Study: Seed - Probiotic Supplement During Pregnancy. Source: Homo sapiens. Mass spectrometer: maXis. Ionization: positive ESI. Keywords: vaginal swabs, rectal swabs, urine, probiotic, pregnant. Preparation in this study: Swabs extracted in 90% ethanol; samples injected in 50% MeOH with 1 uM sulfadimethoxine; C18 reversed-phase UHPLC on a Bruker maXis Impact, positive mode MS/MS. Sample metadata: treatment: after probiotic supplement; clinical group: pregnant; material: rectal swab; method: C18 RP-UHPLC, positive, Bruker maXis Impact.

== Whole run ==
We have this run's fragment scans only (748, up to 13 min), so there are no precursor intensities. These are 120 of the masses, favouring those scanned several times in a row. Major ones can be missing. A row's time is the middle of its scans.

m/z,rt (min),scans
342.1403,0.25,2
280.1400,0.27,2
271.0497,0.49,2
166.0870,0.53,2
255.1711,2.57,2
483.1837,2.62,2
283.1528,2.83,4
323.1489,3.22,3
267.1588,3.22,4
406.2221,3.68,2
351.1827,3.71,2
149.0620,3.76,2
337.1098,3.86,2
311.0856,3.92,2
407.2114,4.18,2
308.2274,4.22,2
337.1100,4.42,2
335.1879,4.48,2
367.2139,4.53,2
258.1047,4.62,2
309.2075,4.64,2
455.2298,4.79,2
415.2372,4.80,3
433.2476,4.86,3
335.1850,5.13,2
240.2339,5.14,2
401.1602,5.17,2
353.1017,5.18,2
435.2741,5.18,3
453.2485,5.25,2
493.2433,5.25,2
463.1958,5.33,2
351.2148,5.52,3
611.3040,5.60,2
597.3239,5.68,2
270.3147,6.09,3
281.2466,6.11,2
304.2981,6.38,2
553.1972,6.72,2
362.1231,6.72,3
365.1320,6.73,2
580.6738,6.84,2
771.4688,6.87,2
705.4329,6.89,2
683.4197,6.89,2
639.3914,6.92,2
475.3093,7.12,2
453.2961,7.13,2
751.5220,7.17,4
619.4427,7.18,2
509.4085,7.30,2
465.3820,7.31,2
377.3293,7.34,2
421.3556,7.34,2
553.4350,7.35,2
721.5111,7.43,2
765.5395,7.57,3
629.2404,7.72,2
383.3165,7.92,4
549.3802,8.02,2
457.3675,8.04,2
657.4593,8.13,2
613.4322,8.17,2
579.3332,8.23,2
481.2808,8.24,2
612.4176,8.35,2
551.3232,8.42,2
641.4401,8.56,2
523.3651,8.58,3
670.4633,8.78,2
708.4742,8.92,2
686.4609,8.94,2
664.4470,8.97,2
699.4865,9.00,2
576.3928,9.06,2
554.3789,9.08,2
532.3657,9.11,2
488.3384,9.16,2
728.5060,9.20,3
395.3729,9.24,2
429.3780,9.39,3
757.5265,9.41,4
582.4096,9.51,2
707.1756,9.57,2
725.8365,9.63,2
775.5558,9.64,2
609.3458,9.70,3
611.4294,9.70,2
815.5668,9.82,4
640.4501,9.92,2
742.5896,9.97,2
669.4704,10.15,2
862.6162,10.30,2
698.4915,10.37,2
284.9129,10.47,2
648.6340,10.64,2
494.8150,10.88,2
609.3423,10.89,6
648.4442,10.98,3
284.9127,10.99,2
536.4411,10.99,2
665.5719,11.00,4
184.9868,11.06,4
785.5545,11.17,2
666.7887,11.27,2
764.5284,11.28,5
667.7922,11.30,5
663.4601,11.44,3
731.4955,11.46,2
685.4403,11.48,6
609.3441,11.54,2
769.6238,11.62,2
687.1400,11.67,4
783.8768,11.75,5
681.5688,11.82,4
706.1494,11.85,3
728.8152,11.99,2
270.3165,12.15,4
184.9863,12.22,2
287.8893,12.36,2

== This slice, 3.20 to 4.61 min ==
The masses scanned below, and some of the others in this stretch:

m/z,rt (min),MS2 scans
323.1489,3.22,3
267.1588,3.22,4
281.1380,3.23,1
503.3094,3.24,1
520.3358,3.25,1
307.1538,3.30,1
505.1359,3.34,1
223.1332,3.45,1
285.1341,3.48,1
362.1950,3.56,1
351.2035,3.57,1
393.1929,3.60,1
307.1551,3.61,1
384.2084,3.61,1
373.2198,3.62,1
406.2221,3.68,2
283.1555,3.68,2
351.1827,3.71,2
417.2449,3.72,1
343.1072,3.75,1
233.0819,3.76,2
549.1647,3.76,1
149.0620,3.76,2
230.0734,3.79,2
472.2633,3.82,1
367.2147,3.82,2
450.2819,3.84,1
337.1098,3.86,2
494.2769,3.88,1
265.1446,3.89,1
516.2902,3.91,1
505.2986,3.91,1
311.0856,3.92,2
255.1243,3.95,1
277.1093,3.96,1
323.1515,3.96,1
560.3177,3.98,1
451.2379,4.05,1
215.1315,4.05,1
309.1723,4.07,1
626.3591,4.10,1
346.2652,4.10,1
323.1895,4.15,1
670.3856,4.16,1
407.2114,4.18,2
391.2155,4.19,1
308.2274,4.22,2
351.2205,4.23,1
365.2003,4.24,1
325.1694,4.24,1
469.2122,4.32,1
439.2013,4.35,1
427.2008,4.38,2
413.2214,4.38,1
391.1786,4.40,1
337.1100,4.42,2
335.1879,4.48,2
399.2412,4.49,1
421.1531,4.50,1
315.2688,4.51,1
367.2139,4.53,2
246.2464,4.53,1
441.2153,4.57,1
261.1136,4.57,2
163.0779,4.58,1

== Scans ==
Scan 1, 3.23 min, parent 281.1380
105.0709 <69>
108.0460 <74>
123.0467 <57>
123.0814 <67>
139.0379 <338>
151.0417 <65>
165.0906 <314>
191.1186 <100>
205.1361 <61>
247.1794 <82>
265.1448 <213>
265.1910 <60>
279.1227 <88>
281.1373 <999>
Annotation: Best ion formula, uncertain: C15H21O5+.

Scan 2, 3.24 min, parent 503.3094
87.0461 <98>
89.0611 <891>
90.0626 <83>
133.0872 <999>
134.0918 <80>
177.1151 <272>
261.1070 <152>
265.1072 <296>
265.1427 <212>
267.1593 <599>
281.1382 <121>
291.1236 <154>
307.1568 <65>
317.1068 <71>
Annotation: [M+H]+ of C22H46O12, probably undecaethylene glycol, OCCOCCOCCOCCOCCOCCOCCOCCOCCOCCOCCO. Likely class: Organooxygen compounds.
Peak assignments: 317.1068: C10H21O11+; 267.1593: C15H23O4+; 265.1427: C15H21O4+; 265.1072: C14H17O5+; 133.0872: C6H13O3+; 89.0611: C4H9O2+; 87.0461: C4H7O2+
Ranked candidates for C22H46O12 [M+H]+: undecaethylene glycol, OCCOCCOCCOCCOCCOCCOCCOCCOCCOCCOCCO (90%); something else (10%)

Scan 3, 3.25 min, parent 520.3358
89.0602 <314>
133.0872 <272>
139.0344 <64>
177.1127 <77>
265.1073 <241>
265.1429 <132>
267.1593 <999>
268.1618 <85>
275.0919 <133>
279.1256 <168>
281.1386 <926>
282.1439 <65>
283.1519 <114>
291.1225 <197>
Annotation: Elutes with scan 2, and together they fit one molecule, C22H46O12, as [M+H]+ there and [M+NH4]+ here. [M+NH4]+ of C22H46O12; a weak lead is undecaethylene glycol, OCCOCCOCCOCCOCCOCCOCCOCCOCCOCCOCCO or something close to it.
Peak assignments: 281.1386: C15H21O5+; 267.1593: C15H23O4+; 265.1429: C15H21O4+; 265.1073: C14H17O5+; 177.1127: C8H17O4+; 133.0872: C6H13O3+; 89.0602: C4H9O2+
Ranked candidates for C22H46O12 [M+NH4]+: undecaethylene glycol, OCCOCCOCCOCCOCCOCCOCCOCCOCCOCCOCCO (21%); something else (79%)

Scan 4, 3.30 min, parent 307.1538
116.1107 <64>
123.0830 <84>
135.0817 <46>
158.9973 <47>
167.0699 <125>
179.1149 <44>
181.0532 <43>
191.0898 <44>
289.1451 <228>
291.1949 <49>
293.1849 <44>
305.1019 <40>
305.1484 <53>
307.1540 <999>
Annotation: Precursor loses H2O to 289.1451. No confident formula. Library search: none.

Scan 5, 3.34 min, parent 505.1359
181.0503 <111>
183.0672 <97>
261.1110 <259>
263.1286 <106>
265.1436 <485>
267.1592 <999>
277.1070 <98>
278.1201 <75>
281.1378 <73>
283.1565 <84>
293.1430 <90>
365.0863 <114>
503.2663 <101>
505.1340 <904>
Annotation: C22H26NaO12+; most likely C22H26O12 as [M+Na]+. No structure assigned. Likely class: Tannins. This scan alone may not settle the call.
Peak assignments: 505.1340: precursor; 283.1565: C15H23O5+; 183.0672: C9H11O4+; 181.0503: C9H9O4+
Ranked candidates for C22H26O12 [M+Na]+: COc1cc(OC2OC(COC(=O)c3cc(OC)c(O)c(OC)c3)C(O)C(O)C2O)ccc1O (22%); 4-Hydroxy-2-methoxyphenol 1-O-(6-O-syringoyl)glucoside, COc1cc(O)ccc1OC1OC(COC(=O)c2cc(OC)c(O)c(OC)c2)C(O)C(O)C1O (20%); something else (58%)

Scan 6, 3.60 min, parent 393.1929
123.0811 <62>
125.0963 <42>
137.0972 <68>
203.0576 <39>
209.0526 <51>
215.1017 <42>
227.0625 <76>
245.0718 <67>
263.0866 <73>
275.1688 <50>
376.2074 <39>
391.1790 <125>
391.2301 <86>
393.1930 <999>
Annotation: No confident formula. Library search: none.

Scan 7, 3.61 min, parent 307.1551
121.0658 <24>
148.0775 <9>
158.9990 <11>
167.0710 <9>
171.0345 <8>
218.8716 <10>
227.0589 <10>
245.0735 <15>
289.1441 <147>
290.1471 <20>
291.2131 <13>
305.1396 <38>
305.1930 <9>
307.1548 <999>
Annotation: Best ion formula, uncertain: C17H23O5+.
Peak assignments: 307.1548: precursor; 289.1441: C17H21O4+ (H2O lost); 167.0710: C9H11O3+; 121.0658: C8H9O+

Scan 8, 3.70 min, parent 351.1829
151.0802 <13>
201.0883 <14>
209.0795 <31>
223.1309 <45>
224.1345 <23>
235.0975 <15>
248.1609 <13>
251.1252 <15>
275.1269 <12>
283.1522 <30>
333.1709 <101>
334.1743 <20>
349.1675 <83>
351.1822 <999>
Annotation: Best ion formula, uncertain: C17H28NaO6+. This scan alone may not settle the call.
Peak assignments: 351.1822: precursor; 333.1709: C17H26NaO5+ (H2O lost); 201.0883: C11H14NaO2+

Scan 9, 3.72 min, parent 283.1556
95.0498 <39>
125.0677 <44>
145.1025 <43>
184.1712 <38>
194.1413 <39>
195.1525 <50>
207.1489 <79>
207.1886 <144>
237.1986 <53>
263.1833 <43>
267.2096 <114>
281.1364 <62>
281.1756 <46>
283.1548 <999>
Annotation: No confident formula. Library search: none.

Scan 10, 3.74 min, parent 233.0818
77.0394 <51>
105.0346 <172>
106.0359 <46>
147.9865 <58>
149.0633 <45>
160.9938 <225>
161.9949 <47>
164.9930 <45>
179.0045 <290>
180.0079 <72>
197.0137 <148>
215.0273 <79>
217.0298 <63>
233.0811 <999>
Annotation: Best ion formula, uncertain: C11H14NaO4+. This scan alone may not settle the call.

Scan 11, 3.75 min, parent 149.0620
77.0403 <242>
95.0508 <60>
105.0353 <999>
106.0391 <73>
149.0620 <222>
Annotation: Formula candidates: C6H13O2S+ 0.43. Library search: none.

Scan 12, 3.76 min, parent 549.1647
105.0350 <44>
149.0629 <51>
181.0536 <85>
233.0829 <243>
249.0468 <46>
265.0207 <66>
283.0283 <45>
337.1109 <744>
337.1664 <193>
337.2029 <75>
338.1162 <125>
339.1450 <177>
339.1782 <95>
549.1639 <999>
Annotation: Best ion formula, uncertain: C24H30NaO13+. This ion alone may not settle the call.
Peak assignments: 549.1639: precursor; 265.0207: C8H9O10+; 233.0829: C13H13O4+; 105.0350: C7H5O+

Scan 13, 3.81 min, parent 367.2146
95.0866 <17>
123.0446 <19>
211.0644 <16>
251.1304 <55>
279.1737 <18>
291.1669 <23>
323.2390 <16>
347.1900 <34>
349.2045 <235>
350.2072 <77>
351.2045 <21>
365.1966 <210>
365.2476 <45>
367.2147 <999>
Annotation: Precursor loses H2O to 349.2045. Small ions: 95.0866 C7H11+. Formula candidates: C21H27N4O2+ 0.32. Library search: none.

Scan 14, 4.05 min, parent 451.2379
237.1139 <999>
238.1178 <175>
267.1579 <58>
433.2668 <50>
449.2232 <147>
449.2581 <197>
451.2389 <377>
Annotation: Formula candidates: C23H36N2O5P+ 0.18; C22H35N4O4S+ 0.09. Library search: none.

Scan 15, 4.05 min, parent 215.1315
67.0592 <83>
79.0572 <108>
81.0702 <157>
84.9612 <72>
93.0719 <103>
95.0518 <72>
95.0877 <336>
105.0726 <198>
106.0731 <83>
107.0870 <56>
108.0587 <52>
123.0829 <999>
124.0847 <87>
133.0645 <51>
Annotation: Small ions: 107.0870 C8H11+, 93.0719 C7H9+. No confident formula. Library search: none.

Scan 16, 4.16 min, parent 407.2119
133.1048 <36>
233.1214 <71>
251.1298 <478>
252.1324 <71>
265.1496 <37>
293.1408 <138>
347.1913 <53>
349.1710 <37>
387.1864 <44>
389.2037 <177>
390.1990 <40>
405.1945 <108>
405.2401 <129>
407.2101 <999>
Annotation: Precursor loses H2O to 389.2037, C2H4O2 to 347.1913. Formula candidates: C22H29F2N2O3+ 0.72. If right, neutral C22H28F2N2O3, [M+H]+. If C22H29F2N2O3+: assigned product ions: 389.2037 C22H27F2N2O2+, 349.1710 C19H23F2N2O2+, 347.1913 C20H25F2N2O+, 265.1496 C15H19F2N2+. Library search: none.

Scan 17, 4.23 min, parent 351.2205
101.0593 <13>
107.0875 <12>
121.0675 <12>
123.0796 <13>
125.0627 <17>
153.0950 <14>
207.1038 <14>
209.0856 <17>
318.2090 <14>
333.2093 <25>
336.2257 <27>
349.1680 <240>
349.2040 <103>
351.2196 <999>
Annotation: Best ion formula, uncertain: C20H31O5+. This scan alone may not settle the call.

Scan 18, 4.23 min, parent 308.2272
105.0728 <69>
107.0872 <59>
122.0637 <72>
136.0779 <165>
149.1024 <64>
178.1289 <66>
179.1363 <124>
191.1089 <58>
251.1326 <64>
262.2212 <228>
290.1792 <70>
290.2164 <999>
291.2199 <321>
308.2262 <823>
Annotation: Precursor loses H2O to 290.2164, CH2O2 to 262.2212. Small ions: 107.0872 C8H11+. No confident formula. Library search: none.

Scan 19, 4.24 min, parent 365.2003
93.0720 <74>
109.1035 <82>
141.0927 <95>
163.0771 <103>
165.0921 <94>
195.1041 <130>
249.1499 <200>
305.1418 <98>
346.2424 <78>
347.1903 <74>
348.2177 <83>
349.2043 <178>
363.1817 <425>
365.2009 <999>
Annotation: Best ion formula, uncertain: C20H29O6+. The call may need more than this one scan.

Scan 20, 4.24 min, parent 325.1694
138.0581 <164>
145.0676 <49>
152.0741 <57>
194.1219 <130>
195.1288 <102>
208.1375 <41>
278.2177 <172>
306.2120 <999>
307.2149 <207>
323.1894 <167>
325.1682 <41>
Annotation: Best ion formula, uncertain: C20H22FN2O+. This scan alone may not settle the call.

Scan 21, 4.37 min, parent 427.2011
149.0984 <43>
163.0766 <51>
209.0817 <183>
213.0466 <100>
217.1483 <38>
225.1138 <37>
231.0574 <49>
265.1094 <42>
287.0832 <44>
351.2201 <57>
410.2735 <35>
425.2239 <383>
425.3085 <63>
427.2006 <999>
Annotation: No confident formula. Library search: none.

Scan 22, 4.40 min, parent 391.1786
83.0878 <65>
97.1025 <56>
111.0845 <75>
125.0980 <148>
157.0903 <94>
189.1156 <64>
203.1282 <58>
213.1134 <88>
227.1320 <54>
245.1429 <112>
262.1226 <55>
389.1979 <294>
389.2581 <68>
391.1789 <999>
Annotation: Small ions: 125.0980 C8H13O+, 97.1025 C7H13+. No confident formula. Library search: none.

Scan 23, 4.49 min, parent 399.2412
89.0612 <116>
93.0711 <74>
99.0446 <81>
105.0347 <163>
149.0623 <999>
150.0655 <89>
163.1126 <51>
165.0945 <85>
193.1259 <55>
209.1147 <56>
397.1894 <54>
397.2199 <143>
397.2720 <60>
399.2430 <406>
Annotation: Small ions: 93.0711 C7H9+, 89.0612 C4H9O2+. No confident formula. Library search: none.

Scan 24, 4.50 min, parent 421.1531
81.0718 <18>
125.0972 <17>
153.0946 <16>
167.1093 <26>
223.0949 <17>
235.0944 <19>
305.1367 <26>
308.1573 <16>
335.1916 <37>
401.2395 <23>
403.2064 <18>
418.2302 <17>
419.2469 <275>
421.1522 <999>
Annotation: Best ion formula, uncertain: C19H26NaO9+. This ion alone may not settle the call.

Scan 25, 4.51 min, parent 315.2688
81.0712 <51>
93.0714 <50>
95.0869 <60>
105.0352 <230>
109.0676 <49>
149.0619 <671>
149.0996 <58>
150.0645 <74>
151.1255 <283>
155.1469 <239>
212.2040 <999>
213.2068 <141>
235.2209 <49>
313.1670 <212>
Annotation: Ion formula C17H35N2O3+; adduct and structure open. This scan alone may not settle the call. Much of the strong signal is not assigned to this ion.

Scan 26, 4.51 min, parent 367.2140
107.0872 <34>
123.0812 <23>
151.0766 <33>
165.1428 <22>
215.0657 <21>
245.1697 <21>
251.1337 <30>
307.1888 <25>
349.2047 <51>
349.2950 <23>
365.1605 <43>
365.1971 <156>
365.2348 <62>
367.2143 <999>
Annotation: Precursor loses H2O to 349.2047. Small ions: 107.0872 C8H11+. No confident formula. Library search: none.

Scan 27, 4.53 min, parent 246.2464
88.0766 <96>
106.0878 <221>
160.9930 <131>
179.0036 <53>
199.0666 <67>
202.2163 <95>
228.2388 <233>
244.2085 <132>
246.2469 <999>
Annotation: Small ions: 106.0878 C4H12NO2+, 88.0766 C4H10NO+. No confident formula. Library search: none.

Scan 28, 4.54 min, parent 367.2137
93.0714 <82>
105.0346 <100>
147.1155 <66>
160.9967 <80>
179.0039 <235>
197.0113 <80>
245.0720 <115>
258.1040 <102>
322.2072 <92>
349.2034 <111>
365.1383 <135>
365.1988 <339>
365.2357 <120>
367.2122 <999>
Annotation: Precursor loses H2O to 349.2034. Small ions: 93.0714 C7H9+. No confident formula. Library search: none.

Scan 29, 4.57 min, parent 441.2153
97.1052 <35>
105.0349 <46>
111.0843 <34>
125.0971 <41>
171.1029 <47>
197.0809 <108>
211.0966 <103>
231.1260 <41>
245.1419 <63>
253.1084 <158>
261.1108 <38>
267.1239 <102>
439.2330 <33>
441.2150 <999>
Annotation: Best ion formula, uncertain: C20H34NaO9+. This scan alone may not settle the call.
Peak assignments: 441.2150: precursor; 261.1108: C13H18NaO4+; 253.1084: C13H17O5+; 171.1029: C9H15O3+; 125.0971: C8H13O+; 105.0349: C7H5O+

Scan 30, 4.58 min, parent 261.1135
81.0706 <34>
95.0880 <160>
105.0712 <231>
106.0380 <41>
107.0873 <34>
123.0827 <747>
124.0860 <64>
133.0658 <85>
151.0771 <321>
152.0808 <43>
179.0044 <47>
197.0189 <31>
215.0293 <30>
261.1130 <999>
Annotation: Ion formula C13H18NaO4+; adduct and structure open. This ion alone may not settle the call.

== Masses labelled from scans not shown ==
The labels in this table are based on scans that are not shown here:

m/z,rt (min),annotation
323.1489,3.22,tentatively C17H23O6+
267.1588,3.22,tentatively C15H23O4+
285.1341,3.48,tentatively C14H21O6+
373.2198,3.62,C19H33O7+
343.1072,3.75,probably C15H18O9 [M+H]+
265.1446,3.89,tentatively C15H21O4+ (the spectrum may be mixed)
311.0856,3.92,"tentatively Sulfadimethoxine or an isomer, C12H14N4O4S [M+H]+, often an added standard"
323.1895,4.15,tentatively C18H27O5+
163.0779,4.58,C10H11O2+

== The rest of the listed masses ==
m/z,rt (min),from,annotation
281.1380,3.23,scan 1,tentatively C15H21O5+
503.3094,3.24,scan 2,"likely undecaethylene glycol, C22H46O12 [M+H]+, usually a lab contaminant"
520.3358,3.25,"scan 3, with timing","probably [M+NH4]+ of the molecule that gives 503.3094 (likely undecaethylene glycol), usually a lab contaminant"
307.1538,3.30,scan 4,unassigned
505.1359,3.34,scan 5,probably C22H26O12 [M+Na]+
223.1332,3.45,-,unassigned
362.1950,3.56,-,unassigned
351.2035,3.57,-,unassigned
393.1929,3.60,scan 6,unassigned
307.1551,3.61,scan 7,tentatively C17H23O5+
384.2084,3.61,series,"likely a PEG-type polymer or detergent, in a series with steps of C2H4O"
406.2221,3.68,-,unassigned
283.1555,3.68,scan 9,unassigned
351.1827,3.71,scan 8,tentatively C17H28NaO6+
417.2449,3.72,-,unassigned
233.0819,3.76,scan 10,tentatively C11H14NaO4+
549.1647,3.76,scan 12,tentatively C24H30NaO13+
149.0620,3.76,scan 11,unassigned
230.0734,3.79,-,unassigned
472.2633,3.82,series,"likely a PEG-type polymer or detergent, in a series with steps of C2H4O"
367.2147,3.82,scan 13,unassigned
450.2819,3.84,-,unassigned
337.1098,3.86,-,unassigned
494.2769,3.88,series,"likely a PEG-type polymer or detergent, in a series with steps of C2H4O"
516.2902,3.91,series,"likely a PEG-type polymer or detergent, in a series with steps of C2H4O"
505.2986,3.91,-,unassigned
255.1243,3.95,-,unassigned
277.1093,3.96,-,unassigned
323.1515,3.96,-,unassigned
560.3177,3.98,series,"likely a PEG-type polymer or detergent, in a series with steps of C2H4O"
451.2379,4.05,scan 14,unassigned
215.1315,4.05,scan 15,unassigned
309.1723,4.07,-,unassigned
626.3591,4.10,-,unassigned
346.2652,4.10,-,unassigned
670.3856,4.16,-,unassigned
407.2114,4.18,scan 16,unassigned
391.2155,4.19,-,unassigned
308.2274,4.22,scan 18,unassigned
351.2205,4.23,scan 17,tentatively C20H31O5+
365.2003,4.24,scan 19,tentatively C20H29O6+
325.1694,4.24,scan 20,tentatively C20H22FN2O+
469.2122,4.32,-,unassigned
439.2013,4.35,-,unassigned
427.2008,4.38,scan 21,unassigned
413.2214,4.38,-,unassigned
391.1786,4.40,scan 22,unassigned
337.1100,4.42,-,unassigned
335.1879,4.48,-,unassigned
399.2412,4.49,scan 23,unassigned
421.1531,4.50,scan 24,tentatively C19H26NaO9+
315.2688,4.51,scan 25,probably C17H35N2O3+ (the spectrum may be mixed)
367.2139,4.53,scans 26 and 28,unassigned
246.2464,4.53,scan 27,unassigned
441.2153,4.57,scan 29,tentatively C20H34NaO9+
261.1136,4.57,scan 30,probably C13H18NaO4+

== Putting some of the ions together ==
- At 3.24 min, 2 masses probably come from one molecule, likely undecaethylene glycol (C22H46O12), usually a lab contaminant: 503.3094 [M+H]+ and 520.3358 [M+NH4]+.